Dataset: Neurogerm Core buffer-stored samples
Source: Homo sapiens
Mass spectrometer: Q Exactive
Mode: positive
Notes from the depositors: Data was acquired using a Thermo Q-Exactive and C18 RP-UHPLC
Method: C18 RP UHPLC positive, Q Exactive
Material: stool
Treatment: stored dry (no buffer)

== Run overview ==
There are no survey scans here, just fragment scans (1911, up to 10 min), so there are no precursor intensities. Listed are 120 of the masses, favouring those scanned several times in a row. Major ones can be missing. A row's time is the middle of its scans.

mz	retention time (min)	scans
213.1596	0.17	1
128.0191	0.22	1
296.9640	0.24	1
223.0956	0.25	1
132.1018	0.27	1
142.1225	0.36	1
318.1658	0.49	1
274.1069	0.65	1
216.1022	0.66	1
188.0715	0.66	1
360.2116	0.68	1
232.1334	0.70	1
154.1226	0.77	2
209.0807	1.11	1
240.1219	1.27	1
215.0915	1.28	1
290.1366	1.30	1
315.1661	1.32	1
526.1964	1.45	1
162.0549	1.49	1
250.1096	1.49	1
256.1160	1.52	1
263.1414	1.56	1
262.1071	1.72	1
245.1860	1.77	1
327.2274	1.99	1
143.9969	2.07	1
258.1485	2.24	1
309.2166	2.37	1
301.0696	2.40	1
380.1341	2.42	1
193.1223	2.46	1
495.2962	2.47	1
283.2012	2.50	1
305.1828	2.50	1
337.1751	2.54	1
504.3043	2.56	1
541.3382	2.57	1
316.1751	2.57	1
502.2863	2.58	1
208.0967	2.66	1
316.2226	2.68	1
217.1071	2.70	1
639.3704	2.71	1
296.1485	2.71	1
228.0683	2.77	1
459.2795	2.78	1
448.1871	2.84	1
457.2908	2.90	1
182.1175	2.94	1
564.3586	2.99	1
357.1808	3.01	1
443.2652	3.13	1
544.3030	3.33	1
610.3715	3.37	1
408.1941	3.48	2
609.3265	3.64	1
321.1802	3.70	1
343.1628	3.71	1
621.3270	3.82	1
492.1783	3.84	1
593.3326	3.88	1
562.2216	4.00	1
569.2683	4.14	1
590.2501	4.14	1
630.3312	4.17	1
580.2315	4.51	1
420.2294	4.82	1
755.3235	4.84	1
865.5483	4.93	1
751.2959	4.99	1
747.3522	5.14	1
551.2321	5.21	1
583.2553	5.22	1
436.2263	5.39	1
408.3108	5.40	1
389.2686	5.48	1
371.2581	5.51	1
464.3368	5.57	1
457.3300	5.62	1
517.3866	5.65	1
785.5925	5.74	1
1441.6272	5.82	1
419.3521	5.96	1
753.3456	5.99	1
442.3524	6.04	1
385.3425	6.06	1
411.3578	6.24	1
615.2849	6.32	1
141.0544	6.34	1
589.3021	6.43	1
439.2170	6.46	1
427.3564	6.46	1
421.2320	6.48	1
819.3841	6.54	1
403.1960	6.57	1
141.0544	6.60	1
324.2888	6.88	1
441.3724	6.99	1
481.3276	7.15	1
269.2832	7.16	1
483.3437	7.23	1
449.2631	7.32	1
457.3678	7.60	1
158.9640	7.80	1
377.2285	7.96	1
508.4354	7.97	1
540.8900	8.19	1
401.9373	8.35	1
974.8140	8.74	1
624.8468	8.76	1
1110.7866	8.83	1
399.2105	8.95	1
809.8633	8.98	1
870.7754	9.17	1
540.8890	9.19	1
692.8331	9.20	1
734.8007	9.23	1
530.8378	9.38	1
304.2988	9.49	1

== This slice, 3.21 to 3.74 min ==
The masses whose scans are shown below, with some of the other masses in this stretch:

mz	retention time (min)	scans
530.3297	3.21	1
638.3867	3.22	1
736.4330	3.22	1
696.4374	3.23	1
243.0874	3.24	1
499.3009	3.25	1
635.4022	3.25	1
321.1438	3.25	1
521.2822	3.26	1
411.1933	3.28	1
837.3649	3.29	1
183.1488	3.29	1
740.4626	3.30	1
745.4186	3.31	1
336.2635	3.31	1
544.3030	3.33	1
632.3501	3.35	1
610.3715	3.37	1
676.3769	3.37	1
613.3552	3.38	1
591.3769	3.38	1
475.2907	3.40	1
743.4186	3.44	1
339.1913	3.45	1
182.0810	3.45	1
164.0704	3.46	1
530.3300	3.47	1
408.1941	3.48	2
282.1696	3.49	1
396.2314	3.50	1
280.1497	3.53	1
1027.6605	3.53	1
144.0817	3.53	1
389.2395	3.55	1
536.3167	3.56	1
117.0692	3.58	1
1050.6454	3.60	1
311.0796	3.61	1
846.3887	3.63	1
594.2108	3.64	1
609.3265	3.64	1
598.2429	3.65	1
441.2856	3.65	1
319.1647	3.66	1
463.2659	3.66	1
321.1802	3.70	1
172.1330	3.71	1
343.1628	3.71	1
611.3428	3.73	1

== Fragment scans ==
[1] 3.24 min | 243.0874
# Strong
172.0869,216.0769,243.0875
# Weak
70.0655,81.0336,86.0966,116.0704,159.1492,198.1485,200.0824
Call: Precursor loses HCN to 216.0769, HNCO to 200.0824. Likely lumichrome, Cc1cc2nc3[nH]c(=O)[nH]c(=O)c3nc2cc1C (C12H10N4O2, [M+H]+). (p = 0.83). Likely class: Pteridines and derivatives.
Structure candidates for C12H10N4O2 [M+H]+, most likely first: lumichrome, Cc1cc2nc3[nH]c(=O)[nH]c(=O)c3nc2cc1C 83%; none of these 17%

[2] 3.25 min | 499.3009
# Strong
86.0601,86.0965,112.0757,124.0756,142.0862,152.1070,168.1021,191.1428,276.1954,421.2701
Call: Tentative composition C25H43N2O8+. (p = 0.53)

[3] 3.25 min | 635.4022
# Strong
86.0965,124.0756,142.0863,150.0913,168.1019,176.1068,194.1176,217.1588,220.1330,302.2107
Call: Low-mass fragments fit 150.0913 C9H12NO+, 142.0863 C7H12NO2+, 124.0756 C7H10NO+, 86.0965 C5H12N+. Ranked ion formulas (unconfirmed): C33H55N4O8+ 0.18.

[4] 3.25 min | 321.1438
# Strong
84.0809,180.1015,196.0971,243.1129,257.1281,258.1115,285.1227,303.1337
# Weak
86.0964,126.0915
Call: C16H21N2O5+; most likely C16H20N2O5 as [M+H]+. No structure assigned. (p = 0.85)

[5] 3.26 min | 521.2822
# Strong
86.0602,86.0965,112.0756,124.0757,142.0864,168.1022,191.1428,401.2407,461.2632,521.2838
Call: Precursor loses C2H4O2 to 461.2632. Low-mass fragments fit 142.0864 C7H12NO2+, 124.0757 C7H10NO+, 112.0756 C6H10NO+, 86.0965 C5H12N+, 86.0602 C4H8NO+. Ranked ion formulas (unconfirmed): C25H42N2NaO8+ 0.13.

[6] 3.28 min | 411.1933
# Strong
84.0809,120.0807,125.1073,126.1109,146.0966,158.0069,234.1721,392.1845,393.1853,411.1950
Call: Low-mass fragments fit 146.0966 C10H12N+, 125.1073 C7H13N2+, 120.0807 C8H10N+, 84.0809 C5H10N+.

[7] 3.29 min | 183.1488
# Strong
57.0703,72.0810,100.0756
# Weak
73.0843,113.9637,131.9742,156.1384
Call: The ion is C10H19N2O+. (p = 1.00)

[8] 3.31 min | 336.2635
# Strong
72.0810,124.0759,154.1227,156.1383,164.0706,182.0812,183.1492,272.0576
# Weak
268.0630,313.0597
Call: Low-mass fragments fit 156.1383 C9H18NO+, 154.1227 C9H16NO+, 124.0759 C7H10NO+, 72.0810 C4H10N+. Ranked ion formulas (unconfirmed): C19H34N3O2+ 0.25.

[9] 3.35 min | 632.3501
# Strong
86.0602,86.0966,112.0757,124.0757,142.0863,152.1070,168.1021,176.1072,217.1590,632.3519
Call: Low-mass fragments fit 152.1070 C9H14NO+, 142.0863 C7H12NO2+, 124.0757 C7H10NO+, 112.0757 C6H10NO+, 86.0602 C4H8NO+. Ranked ion formulas (unconfirmed): C27H54NO15+ 0.30.

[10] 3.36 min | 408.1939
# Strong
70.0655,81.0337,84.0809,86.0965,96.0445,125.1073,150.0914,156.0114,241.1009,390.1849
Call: Precursor loses H2O to 390.1849. Low-mass fragments fit 150.0914 C9H12NO+, 125.1073 C7H13N2+, 96.0445 C5H6NO+, 84.0809 C5H10N+, 81.0337 C5H5O+. Ranked ion formulas (unconfirmed): C20H30N3O4S+ 0.36.

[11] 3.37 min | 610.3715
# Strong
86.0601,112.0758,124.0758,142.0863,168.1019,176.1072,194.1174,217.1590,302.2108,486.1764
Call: Low-mass fragments fit 142.0863 C7H12NO2+, 124.0758 C7H10NO+, 112.0758 C6H10NO+, 86.0601 C4H8NO+. Ranked ion formulas (unconfirmed): C29H57NO10P+ 0.60. If right, neutral C29H56NO10P, [M+H]+.

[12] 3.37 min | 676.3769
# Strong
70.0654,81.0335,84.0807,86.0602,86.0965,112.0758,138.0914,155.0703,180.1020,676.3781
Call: Low-mass fragments fit 155.0703 C8H11O3+, 112.0758 C6H10NO+, 86.0965 C5H12N+, 86.0602 C4H8NO+, 70.0654 C4H8N+. Ranked ion formulas (unconfirmed): C29H58NO16+ 0.35.

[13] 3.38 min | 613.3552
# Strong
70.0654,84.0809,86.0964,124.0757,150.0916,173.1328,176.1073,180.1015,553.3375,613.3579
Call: Low-mass fragments fit 173.1328 C13H17+, 150.0916 C9H12NO+, 86.0964 C5H12N+, 84.0809 C5H10N+, 70.0654 C4H8N+.

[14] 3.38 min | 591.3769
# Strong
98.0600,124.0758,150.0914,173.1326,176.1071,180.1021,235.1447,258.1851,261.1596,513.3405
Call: Low-mass fragments fit 173.1326 C13H17+, 150.0914 C9H12NO+, 124.0758 C7H10NO+, 98.0600 C5H8NO+. Ranked ion formulas (unconfirmed): C31H51N4O7+ 0.22; C36H51N2O5+ 0.16; C29H56N2O8P+ 0.08.

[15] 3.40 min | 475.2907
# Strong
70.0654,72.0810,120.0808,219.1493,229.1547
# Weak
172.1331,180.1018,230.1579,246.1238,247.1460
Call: The ion is C25H39N4O5+. (p = 1.00) Likely class: Polypeptides.

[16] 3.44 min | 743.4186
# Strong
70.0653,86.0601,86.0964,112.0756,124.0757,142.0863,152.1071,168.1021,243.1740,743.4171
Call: Low-mass fragments fit 152.1071 C9H14NO+, 142.0863 C7H12NO2+, 124.0757 C7H10NO+, 112.0756 C6H10NO+, 86.0601 C4H8NO+.

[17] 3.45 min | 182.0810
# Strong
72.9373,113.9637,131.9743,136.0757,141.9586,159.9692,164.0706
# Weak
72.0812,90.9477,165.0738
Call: Precursor loses H2O to 164.0706, CH2O2 to 136.0757. Tentative composition C9H12NO3+. Some main peaks are unassigned, so the spectrum may be mixed.

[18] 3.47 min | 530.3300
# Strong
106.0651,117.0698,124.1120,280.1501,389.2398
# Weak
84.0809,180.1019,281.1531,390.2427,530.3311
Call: Low-mass fragments fit 124.1120 C8H14N+, 117.0698 C9H9+, 106.0651 C7H8N+.

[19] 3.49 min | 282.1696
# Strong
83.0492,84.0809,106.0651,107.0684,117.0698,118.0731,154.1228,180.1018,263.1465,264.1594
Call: The ion is C15H24NO4+. (p = 0.99).
Structure candidates for C15H23NO4 [M+H]+, most likely first: ethyl 4-[bis(2-hydroxypropyl)amino]benzoate, CCOC(=O)c1ccc(N(CC(C)O)CC(C)O)cc1 21%; none of these 79%

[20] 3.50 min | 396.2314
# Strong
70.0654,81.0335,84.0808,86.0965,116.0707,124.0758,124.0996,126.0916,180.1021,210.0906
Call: Low-mass fragments fit 124.0758 C7H10NO+, 116.0707 C5H10NO2+, 86.0965 C5H12N+, 84.0808 C5H10N+, 81.0335 C5H5O+. Ranked ion formulas (unconfirmed): C20H34N3O3S+ 0.54. If right, neutral C20H33N3O3S, [M+H]+.

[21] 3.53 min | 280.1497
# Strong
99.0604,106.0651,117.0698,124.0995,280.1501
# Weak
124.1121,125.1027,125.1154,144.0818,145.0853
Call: Low-mass fragments fit 124.1121 C8H14N+, 117.0698 C9H9+, 106.0651 C7H8N+. Ranked ion formulas (unconfirmed): C10H22N3O6+ 0.11.

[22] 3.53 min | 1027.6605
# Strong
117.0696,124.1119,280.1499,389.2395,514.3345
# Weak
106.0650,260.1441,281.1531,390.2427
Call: Tentatively Maraviroc, Cc1nnc(C(C)C)n1C1CC2CCC(C1)N2CCC(NC(=O)C1CCC(F)(F)CC1)c1ccccc1 (C29H41F2N5O, [2M+H]+). This ion alone may not settle the call. (p = 0.61)

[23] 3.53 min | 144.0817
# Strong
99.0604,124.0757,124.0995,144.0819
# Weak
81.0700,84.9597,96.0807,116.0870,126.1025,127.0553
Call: Precursor loses HF to 124.0757, CH3NO to 99.0604. Low-mass fragments fit 124.0757 C7H10NO+.

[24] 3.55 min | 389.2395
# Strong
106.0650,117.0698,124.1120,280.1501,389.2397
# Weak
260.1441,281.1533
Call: Low-mass fragments fit 124.1120 C8H14N+, 117.0698 C9H9+, 106.0650 C7H8N+. Ranked ion formulas (unconfirmed): C17H33N4O6+ 0.42.

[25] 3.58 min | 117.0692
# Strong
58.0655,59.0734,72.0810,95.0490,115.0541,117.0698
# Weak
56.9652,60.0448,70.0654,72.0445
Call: Low-mass fragments fit 115.0541 C9H7+.

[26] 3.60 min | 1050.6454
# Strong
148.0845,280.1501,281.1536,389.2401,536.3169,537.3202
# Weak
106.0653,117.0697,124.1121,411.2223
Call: Low-mass fragments fit 124.1121 C8H14N+, 117.0697 C9H9+.

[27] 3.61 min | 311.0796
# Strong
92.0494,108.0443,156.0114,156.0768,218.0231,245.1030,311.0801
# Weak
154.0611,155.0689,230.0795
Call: Putatively Sulfadimethoxine (C12H14N4O4S, [M+H]+): COc1cc(NS(=O)(=O)c2ccc(N)cc2)nc(OC)n1 Ambiguous: Sulfadoxine (COc1ncnc(NS(=O)(=O)c2ccc(N)cc2)c1OC) fits too. Belongs to Benzenoids > Benzene and substituted derivatives.

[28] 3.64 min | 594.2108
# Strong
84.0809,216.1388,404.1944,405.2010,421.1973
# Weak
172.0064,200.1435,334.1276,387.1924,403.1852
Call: Low-mass fragments fit 84.0809 C5H10N+. Ranked ion formulas (unconfirmed): C27H36N3O10S+ 0.34.

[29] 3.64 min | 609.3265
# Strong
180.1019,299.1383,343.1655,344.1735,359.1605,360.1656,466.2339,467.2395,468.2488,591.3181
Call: C33H45N4O7+; most likely C33H44N4O7 as [M+H]+. No structure assigned. (p = 0.94) Likely class: Tetrapyrroles and derivatives.

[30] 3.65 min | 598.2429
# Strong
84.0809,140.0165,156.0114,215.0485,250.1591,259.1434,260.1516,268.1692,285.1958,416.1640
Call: Low-mass fragments fit 84.0809 C5H10N+. Ranked ion formulas (unconfirmed): C27H40N3O10S+ 0.14.

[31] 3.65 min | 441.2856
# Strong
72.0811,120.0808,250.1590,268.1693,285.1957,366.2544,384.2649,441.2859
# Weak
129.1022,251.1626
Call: Precursor loses C2H5NO2 to 366.2544. C25H37N4O3+; most likely C25H36N4O3 as [M+H]+. No structure assigned. (p = 0.89). Likely class: Carboxylic acids and derivatives.
Structure candidates for C25H36N4O3 [M+H]+, most likely first: CNC(=O)NC(C(=O)NC(Cc1ccccc1)CC(O)C(N)Cc1ccccc1)C(C)C (in silico) 17%; none of these 83%

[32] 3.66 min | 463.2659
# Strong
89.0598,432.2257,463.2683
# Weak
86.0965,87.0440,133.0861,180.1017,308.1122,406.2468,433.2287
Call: Appears at about the same time as scan 31, and the two masses fit one molecule, C25H36N4O3, as [M+H]+ there and [M+Na]+ here. The ion is then C25H36N4NaO3+.

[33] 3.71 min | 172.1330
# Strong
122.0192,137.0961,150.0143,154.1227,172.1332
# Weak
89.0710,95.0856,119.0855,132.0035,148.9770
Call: Precursor loses H2O to 154.1227, H2O + NH3 to 137.0961. Likely gabapentin, NCC1(CC(=O)O)CCCCC1 or a close isomer (C9H17NO2, [M+H]+). (p = 0.86). Likely class: Carboxylic acids and derivatives.
Structure candidates for C9H17NO2 [M+H]+, most likely first: gabapentin, NCC1(CC(=O)O)CCCCC1 47%; none of these 53%

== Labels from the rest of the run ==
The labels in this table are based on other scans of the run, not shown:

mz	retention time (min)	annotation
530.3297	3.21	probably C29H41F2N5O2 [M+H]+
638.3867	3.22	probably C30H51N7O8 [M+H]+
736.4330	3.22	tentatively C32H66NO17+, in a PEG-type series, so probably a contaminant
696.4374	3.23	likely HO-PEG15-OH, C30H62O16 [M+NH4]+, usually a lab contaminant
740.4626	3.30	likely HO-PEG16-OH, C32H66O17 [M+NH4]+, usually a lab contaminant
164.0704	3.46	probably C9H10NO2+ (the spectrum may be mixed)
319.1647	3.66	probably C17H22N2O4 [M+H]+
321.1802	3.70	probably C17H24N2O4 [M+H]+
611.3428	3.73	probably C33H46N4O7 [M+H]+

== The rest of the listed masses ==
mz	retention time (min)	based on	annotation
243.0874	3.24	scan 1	likely lumichrome, C12H10N4O2 [M+H]+
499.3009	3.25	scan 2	tentatively C25H43N2O8+
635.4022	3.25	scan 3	unlabelled
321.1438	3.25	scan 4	probably C16H20N2O5 [M+H]+
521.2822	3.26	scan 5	unlabelled
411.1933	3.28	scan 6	unlabelled
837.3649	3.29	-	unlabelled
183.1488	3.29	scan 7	C10H19N2O+
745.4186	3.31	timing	probably [M+Na]+ of the molecule that gives 740.4626 (likely HO-PEG16-OH), usually a lab contaminant
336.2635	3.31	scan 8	unlabelled
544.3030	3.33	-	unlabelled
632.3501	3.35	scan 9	unlabelled
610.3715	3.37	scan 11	unlabelled
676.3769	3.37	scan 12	unlabelled
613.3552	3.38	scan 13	unlabelled
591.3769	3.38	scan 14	unlabelled
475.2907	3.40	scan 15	C25H39N4O5+
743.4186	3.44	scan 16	unlabelled
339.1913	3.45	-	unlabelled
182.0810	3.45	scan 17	tentatively C9H12NO3+ (the spectrum may be mixed)
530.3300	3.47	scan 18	unlabelled
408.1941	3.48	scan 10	unlabelled
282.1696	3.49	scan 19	C15H24NO4+
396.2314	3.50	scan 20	unlabelled
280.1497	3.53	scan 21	unlabelled
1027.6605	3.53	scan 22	tentatively Maraviroc, C29H41F2N5O [2M+H]+
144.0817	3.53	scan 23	unlabelled
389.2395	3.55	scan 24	unlabelled
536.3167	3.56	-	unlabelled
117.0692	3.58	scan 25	unlabelled
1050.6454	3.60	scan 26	unlabelled
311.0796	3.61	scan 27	putatively Sulfadimethoxine or an isomer, C12H14N4O4S [M+H]+, often an added standard
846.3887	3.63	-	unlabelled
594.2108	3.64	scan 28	unlabelled
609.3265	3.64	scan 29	probably C33H44N4O7 [M+H]+
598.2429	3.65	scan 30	unlabelled
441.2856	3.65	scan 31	probably C25H36N4O3 [M+H]+
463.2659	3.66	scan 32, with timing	probably [M+Na]+ of the molecule that gives 441.2856 (C25H36N4O3)
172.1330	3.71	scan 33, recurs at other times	likely gabapentin or an isomer, C9H17NO2 [M+H]+ (perhaps background, or a peak's tail)
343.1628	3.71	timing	probably [M+Na]+ of the molecule that gives 321.1802 (C17H24N2O4)

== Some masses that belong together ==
- At 3.30 min, 2 masses probably come from one molecule, likely HO-PEG16-OH (C32H66O17), usually a lab contaminant: 740.4626 [M+NH4]+ and 745.4186 [M+Na]+.
- At 3.65 min, 2 masses probably come from one molecule, C25H36N4O3: 441.2856 [M+H]+ and 463.2659 [M+Na]+.
- At 3.70 min, 2 masses probably come from one molecule, C17H24N2O4: 321.1802 [M+H]+ and 343.1628 [M+Na]+.